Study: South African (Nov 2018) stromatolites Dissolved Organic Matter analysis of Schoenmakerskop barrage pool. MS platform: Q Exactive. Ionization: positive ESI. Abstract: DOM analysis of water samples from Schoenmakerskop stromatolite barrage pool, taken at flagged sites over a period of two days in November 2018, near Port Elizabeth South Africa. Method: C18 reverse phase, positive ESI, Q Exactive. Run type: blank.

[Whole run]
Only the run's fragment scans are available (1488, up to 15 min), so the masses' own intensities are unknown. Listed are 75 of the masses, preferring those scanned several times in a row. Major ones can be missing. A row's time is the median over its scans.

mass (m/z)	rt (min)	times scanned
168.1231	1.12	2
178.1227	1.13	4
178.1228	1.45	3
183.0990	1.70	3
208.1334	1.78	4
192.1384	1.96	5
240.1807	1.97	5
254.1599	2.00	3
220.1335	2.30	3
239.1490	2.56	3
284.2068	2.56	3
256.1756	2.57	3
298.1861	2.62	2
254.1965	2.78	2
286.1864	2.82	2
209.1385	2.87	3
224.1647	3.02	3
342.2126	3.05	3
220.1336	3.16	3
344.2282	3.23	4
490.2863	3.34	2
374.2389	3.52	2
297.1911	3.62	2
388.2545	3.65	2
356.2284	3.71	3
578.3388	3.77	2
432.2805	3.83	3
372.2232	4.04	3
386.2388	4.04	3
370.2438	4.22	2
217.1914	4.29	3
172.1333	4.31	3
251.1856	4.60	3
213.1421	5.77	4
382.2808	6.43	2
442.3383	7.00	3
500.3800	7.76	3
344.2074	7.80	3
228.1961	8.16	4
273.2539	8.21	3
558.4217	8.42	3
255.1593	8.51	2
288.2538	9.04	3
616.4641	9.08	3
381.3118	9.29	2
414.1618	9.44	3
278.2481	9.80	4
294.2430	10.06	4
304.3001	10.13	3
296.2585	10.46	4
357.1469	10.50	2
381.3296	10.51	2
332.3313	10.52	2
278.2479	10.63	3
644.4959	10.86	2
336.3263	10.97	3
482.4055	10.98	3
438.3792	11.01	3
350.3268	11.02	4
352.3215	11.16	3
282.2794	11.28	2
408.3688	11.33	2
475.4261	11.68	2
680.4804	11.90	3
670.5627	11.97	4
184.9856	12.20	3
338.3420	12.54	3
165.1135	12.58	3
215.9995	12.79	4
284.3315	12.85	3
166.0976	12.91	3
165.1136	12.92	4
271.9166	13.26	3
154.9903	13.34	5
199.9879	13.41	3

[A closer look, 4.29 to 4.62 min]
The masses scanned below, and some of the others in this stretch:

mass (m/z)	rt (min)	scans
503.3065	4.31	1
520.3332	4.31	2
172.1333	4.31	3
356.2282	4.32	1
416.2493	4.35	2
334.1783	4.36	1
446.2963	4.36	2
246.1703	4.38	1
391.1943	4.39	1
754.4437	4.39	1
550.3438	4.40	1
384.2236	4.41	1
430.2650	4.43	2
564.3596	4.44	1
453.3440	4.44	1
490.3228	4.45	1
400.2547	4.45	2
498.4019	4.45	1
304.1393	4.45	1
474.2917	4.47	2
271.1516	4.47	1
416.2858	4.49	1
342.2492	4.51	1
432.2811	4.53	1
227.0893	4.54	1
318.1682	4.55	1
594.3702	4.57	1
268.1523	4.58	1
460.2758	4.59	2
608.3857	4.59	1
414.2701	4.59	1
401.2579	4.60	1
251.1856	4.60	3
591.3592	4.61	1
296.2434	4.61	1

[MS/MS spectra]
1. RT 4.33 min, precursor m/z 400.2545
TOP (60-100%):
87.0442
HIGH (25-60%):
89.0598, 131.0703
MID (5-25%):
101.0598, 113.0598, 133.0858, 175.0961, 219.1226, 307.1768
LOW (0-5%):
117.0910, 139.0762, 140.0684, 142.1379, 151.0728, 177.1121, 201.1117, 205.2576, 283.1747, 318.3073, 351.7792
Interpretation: C17H38NO9+; most likely C17H34O9 as [M+NH4]+. No structure assigned. Estimated probability 0.95.
Assigned peaks: 283.1747 C12H27O7+ (C5H11NO2 lost) | 219.1226 C10H19O5+ | 201.1117 C10H17O4+ | 177.1121 C8H17O4+ | 175.0961 C8H15O4+ | 133.0858 C6H13O3+ | 131.0703 C6H11O3+ | 117.0910 C6H13O2+ | 113.0598 C6H9O2+ | 101.0598 C5H9O2+ | 89.0598 C4H9O2+ | 87.0442 C4H7O2+

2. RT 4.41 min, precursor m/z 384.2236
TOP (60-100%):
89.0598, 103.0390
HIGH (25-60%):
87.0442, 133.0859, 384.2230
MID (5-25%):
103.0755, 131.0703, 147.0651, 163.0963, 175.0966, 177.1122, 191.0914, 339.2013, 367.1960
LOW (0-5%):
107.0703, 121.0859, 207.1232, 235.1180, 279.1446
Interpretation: C16H34NO9+; most likely C16H30O9 as [M+NH4]+. No structure assigned. Estimated probability 0.93.
Assigned peaks: 384.2230 C16H34NO9+ (precursor) | 367.1960 C16H31O9+ (NH3 lost) | 339.2013 C15H31O8+ (CH3NO lost) | 207.1232 C9H19O5+ (C7H15NO4 lost) | 191.0914 C8H15O5+ (C8H19NO4 lost) | 177.1122 C8H17O4+ | 175.0966 C8H15O4+ | 163.0963 C7H15O4+ | 147.0651 C6H11O4+ | 133.0859 C6H13O3+ | 131.0703 C6H11O3+ | 103.0755 C5H11O2+ | 103.0390 C4H7O3+ | 89.0598 C4H9O2+ | 87.0442 C4H7O2+
Possible structures for C16H30O9 [M+NH4]+ (probability): O=C1COCCOCCOCCOCCOCCOCCOCCO1 (in silico) (0.19) | something else (0.81)

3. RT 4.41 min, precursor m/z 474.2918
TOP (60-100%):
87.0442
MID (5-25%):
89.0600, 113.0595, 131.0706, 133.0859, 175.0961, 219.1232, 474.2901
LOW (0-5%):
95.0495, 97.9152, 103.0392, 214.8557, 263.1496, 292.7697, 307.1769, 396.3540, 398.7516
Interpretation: C20H44NO11+; most likely C20H40O11 as [M+NH4]+. No structure assigned. Estimated probability 0.96. Class: Organooxygen compounds.
Assigned peaks: 474.2901 C20H44NO11+ (precursor) | 219.1232 C10H19O5+ | 175.0961 C8H15O4+ | 133.0859 C6H13O3+ | 131.0706 C6H11O3+ | 113.0595 C6H9O2+ | 103.0392 C4H7O3+ | 89.0600 C4H9O2+ | 87.0442 C4H7O2+
Possible structures for C20H40O11 [M+NH4]+ (probability): CC(=O)OCCOCCOCCOCCOCCOCCOCCOCCOCCO (in silico) (0.23) | something else (0.77)

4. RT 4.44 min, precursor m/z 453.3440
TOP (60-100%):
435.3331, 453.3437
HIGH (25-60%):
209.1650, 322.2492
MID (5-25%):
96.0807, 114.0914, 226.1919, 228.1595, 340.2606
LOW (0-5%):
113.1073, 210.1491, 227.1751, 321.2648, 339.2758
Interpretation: Composition C24H45N4O4+; not identified further. Estimated probability 0.99.
Assigned peaks: 453.3437 C24H45N4O4+ (precursor) | 435.3331 C24H43N4O3+ (H2O lost) | 339.2758 C18H35N4O2+ (C6H10O2 lost) | 322.2492 C18H32N3O2+ (C6H13NO2 lost) | 321.2648 C18H33N4O+ (C6H12O3 lost) | 228.1595 C12H22NO3+ | 227.1751 C12H23N2O2+ | 226.1919 C12H24N3O+ | 209.1650 C12H21N2O+ | 114.0914 C6H12NO+ | 113.1073 C6H13N2+ | 96.0807 C6H10N+

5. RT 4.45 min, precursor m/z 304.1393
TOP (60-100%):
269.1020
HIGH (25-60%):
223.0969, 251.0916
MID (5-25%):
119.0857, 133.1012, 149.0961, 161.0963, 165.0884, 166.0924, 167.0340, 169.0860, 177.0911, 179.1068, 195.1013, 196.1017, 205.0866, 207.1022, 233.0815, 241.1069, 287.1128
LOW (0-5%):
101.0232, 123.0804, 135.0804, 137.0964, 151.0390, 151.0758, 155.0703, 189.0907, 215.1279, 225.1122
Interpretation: C13H22NO7+; most likely C13H18O7 as [M+NH4]+. No structure assigned. Estimated probability 0.99.
Assigned peaks: 287.1128 C13H19O7+ (NH3 lost) | 269.1020 C13H17O6+ (H2O + NH3 lost) | 251.0916 C13H15O5+ (2 H2O + NH3 lost) | 241.1069 C12H17O5+ (CH5NO2 lost) | 233.0815 C13H13O4+ | 225.1122 C12H17O4+ (CH5NO3 lost) | 223.0969 C12H15O4+ | 207.1022 C12H15O3+ | 205.0866 C12H13O3+ | 195.1013 C11H15O3+ (C2H7NO4 lost) | 179.1068 C11H15O2+ (C2H7NO5 lost) | 177.0911 C11H13O2+ | 169.0860 C9H13O3+ (C4H9NO4 lost) | 167.0340 C8H7O4+ | 161.0963 C11H13O+ | 149.0961 C10H13O+ (C3H9NO6 lost) | 133.1012 C10H13+ (C3H9NO7 lost) | 119.0857 C9H11+ (C4H11NO7 lost)

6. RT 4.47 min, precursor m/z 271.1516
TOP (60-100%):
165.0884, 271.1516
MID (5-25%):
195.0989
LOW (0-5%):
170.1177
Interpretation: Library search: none. Formula: undetermined.

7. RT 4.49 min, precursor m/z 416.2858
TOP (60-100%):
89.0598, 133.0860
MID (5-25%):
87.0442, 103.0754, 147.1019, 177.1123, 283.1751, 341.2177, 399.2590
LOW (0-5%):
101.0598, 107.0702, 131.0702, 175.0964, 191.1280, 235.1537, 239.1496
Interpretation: C18H42NO9+; most likely C18H38O9 as [M+NH4]+. No structure assigned. Estimated probability 0.79. Class: Organooxygen compounds.
Assigned peaks: 399.2590 C18H39O9+ (NH3 lost) | 341.2177 C15H33O8+ (C3H9NO lost) | 283.1751 C12H27O7+ (C6H15NO2 lost) | 191.1280 C9H19O4+ | 177.1123 C8H17O4+ | 147.1019 C7H15O3+ | 133.0860 C6H13O3+ | 131.0702 C6H11O3+ | 103.0754 C5H11O2+ | 89.0598 C4H9O2+ | 87.0442 C4H7O2+
Possible structures for C18H38O9 [M+NH4]+ (probability): 3,6,9,12,15,18,21,24-octaoxahexacosan-1-ol, CCOCCOCCOCCOCCOCCOCCOCCOCCO (0.41) | something else (0.59)

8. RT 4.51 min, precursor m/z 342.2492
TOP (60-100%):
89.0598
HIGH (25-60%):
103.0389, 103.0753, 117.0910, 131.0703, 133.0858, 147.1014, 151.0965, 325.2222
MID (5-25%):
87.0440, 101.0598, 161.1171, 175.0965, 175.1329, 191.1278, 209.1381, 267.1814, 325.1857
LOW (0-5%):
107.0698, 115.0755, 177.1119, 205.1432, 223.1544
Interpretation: C15H36NO7+; most likely C15H32O7 as [M+NH4]+. No structure assigned. Estimated probability 0.96. Class: Organooxygen compounds.
Assigned peaks: 325.2222 C15H33O7+ (NH3 lost) | 209.1381 C9H21O5+ (C6H15NO2 lost) | 177.1119 C8H17O4+ | 175.1329 C9H19O3+ | 175.0965 C8H15O4+ | 161.1171 C8H17O3+ | 151.0965 C6H15O4+ (C9H21NO3 lost) | 147.1014 C7H15O3+ | 133.0858 C6H13O3+ | 131.0703 C6H11O3+ | 117.0910 C6H13O2+ | 103.0753 C5H11O2+ | 103.0389 C4H7O3+ | 101.0598 C5H9O2+ | 89.0598 C4H9O2+ | 87.0440 C4H7O2+
Possible structures for C15H32O7 [M+NH4]+ (probability): OCCCOCCCOCCCOCCOCCOCCO (in silico) (0.06) | CC(O)COC(C)COC(C)COCCOCCOCCO (in silico) (0.04) | CC(CO)OCC(C)OCC(C)OCCOCCOCCO (in silico) (0.04) | something else (0.86)

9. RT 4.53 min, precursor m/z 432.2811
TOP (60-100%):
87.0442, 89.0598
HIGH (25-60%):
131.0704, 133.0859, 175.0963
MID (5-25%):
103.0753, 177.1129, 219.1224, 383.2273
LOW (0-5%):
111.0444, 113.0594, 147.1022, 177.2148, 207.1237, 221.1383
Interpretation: Likely Nonaethylene glycol, OCCOCCOCCOCCOCCOCCOCCOCCOCCO (C18H38O10, [M+NH4]+). Estimated probability 0.76. Class: Organooxygen compounds.
Assigned peaks: 383.2273 C17H35O9+ | 219.1224 C10H19O5+ | 177.1129 C8H17O4+ | 175.0963 C8H15O4+ | 147.1022 C7H15O3+ | 133.0859 C6H13O3+ | 131.0704 C6H11O3+ | 103.0753 C5H11O2+ | 89.0598 C4H9O2+ | 87.0442 C4H7O2+
Possible structures for C18H38O10 [M+NH4]+ (probability): Nonaethylene glycol, OCCOCCOCCOCCOCCOCCOCCOCCOCCO (0.76) | something else (0.24)

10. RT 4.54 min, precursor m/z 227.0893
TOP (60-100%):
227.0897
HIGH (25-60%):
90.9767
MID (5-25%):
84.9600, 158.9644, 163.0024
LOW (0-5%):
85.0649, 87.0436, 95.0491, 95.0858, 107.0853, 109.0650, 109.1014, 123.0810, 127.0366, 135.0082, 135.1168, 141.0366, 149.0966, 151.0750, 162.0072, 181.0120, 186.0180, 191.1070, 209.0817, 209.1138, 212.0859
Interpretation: Tentative composition C9H16NaO5+. This spectrum alone may not be enough to confirm it.

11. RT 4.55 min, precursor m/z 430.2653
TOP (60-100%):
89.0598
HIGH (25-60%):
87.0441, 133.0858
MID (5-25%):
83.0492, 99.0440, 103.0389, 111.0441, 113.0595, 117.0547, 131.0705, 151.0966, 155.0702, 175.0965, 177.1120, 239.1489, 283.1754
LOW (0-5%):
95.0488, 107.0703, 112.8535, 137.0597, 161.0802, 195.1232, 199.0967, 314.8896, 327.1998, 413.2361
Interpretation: C18H40NO10+; most likely C18H36O10 as [M+NH4]+. No structure assigned. Estimated probability 0.95.
Assigned peaks: 283.1754 C12H27O7+ (C6H13NO3 lost) | 239.1489 C10H23O6+ (C8H17NO4 lost) | 177.1120 C8H17O4+ | 175.0965 C8H15O4+ | 155.0702 C8H11O3+ | 151.0966 C6H15O4+ | 137.0597 C8H9O2+ | 133.0858 C6H13O3+ | 131.0705 C6H11O3+ | 117.0547 C5H9O3+ | 113.0595 C6H9O2+ | 111.0441 C6H7O2+ | 107.0703 C4H11O3+ | 103.0389 C4H7O3+ | 99.0440 C5H7O2+ | 89.0598 C4H9O2+ | 87.0441 C4H7O2+ | 83.0492 C5H7O+
Possible structures for C18H36O10 [M+NH4]+ (probability): COC(=O)CCOCCOCCOCCOCCOCCOCCOCCO (0.10) | O=C(O)CCCOCCOCCOCCOCCOCCOCCOCCO (in silico) (0.06) | CC(=O)C(O)COCCOCCOCCOCCOCCOCCOCCO (in silico) (0.03) | something else (0.81)

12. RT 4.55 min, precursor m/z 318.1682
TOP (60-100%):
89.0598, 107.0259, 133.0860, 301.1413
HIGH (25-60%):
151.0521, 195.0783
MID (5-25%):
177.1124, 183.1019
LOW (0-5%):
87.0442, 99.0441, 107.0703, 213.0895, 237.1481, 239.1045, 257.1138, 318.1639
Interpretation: [M+NH4]+ of C12H25ClO6; best candidate, uncertain: OCCOCCOCCOCCOCCOCCCl. Estimated probability 0.54.
Assigned peaks: 301.1413 C12H26ClO6+ (NH3 lost) | 151.0521 C6H12ClO2+ | 133.0860 C6H13O3+ | 107.0259 C4H8ClO+ | 89.0598 C4H9O2+
Possible structures for C12H25ClO6 [M+NH4]+ (probability): OCCOCCOCCOCCOCCOCCCl (0.54) | something else (0.46)

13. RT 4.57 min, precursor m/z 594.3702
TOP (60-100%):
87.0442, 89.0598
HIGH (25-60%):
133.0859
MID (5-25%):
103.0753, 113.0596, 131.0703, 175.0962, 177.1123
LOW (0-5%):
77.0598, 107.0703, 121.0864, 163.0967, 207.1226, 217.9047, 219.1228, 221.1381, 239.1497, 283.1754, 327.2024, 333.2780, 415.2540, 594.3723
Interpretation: C25H56NO14+; most likely C25H52O14 as [M+NH4]+. No structure assigned. Estimated probability 0.81.
Assigned peaks: 594.3723 C25H56NO14+ (precursor) | 415.2540 C18H39O10+ (C7H17NO4 lost) | 283.1754 C12H27O7+ | 219.1228 C10H19O5+ | 207.1226 C9H19O5+ | 177.1123 C8H17O4+ | 175.0962 C8H15O4+ | 163.0967 C7H15O4+ | 133.0859 C6H13O3+ | 131.0703 C6H11O3+ | 121.0864 C5H13O3+ | 113.0596 C6H9O2+ | 103.0753 C5H11O2+ | 89.0598 C4H9O2+ | 87.0442 C4H7O2+

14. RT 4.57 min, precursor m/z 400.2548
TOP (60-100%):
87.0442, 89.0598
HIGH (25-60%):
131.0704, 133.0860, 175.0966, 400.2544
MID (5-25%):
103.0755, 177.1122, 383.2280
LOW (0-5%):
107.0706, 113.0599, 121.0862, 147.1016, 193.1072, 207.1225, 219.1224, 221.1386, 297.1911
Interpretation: C17H38NO9+; most likely C17H34O9 as [M+NH4]+. No structure assigned. Estimated probability 0.99.
Assigned peaks: 400.2544 C17H38NO9+ (precursor) | 383.2280 C17H35O9+ (NH3 lost) | 219.1224 C10H19O5+ | 177.1122 C8H17O4+ | 175.0966 C8H15O4+ | 133.0860 C6H13O3+ | 131.0704 C6H11O3+ | 103.0755 C5H11O2+ | 89.0598 C4H9O2+ | 87.0442 C4H7O2+

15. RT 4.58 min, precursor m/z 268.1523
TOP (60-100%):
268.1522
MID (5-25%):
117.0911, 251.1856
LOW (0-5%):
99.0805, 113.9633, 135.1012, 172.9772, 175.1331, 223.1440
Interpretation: C12H23NNaO4+; most likely C12H23NO4 as [M+Na]+. No structure assigned. This ion alone may not settle the call. Estimated probability 0.89.
Assigned peaks: 268.1522 C12H23NNaO4+ (precursor) | 175.1331 C9H19O3+ (C3H4NNaO lost) | 135.1012 C6H15O3+ (C6H8NNaO lost) | 117.0911 C6H13O2+ (C6H10NNaO2 lost) | 99.0805 C6H11O+ (C6H12NNaO3 lost)

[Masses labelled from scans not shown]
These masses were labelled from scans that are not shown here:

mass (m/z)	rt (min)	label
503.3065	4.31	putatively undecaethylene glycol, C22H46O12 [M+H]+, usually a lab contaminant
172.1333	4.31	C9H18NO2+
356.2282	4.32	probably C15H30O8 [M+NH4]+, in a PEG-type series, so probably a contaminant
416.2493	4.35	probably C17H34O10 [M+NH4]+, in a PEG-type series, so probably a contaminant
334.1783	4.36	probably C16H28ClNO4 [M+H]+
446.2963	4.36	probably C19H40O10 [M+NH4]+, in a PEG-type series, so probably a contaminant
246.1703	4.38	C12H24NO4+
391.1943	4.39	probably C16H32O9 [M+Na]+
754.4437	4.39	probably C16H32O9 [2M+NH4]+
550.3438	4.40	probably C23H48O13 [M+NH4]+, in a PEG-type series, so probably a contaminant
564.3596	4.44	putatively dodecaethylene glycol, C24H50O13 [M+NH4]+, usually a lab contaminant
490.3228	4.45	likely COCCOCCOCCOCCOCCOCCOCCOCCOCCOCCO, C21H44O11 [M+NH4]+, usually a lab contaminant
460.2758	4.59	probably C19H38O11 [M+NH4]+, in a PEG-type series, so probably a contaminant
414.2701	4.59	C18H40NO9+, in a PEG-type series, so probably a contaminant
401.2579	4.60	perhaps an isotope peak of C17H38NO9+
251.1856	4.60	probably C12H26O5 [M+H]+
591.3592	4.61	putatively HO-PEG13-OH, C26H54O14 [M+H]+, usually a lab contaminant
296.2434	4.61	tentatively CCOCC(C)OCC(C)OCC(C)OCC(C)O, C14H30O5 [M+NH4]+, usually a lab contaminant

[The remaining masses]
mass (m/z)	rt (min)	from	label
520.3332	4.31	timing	probably [M+NH4]+ of the molecule that gives 503.3065 (putatively undecaethylene glycol), usually a lab contaminant
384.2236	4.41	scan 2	probably C16H30O9 [M+NH4]+, in a PEG-type series, so probably a contaminant
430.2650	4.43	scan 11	probably C18H36O10 [M+NH4]+, in a PEG-type series, so probably a contaminant
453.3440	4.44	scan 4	C24H45N4O4+
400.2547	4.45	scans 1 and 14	probably C17H34O9 [M+NH4]+, in a PEG-type series, so probably a contaminant
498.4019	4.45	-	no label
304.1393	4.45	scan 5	probably C13H18O7 [M+NH4]+
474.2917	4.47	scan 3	probably C20H40O11 [M+NH4]+, in a PEG-type series, so probably a contaminant
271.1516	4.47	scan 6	no label
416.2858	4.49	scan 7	probably C18H38O9 [M+NH4]+
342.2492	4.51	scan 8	probably C15H32O7 [M+NH4]+, in a PEG-type series, so probably a contaminant
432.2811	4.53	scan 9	likely Nonaethylene glycol, C18H38O10 [M+NH4]+, usually a lab contaminant
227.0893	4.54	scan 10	tentatively C9H16NaO5+
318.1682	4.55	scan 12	tentatively OCCOCCOCCOCCOCCOCCCl, C12H25ClO6 [M+NH4]+, usually a lab contaminant
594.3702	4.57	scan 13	probably C25H52O14 [M+NH4]+, in a PEG-type series, so probably a contaminant
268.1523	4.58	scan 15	probably C12H23NO4 [M+Na]+
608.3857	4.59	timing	probably [M+NH4]+ of the molecule that gives 591.3592 (putatively HO-PEG13-OH), usually a lab contaminant

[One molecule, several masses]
- At 4.31 min, 2 masses probably come from one molecule, putatively undecaethylene glycol (C22H46O12), usually a lab contaminant: 503.3065 [M+H]+ and 520.3332 [M+NH4]+.
- At 4.61 min, 2 masses probably come from one molecule, putatively HO-PEG13-OH (C26H54O14), usually a lab contaminant: 591.3592 [M+H]+ and 608.3857 [M+NH4]+.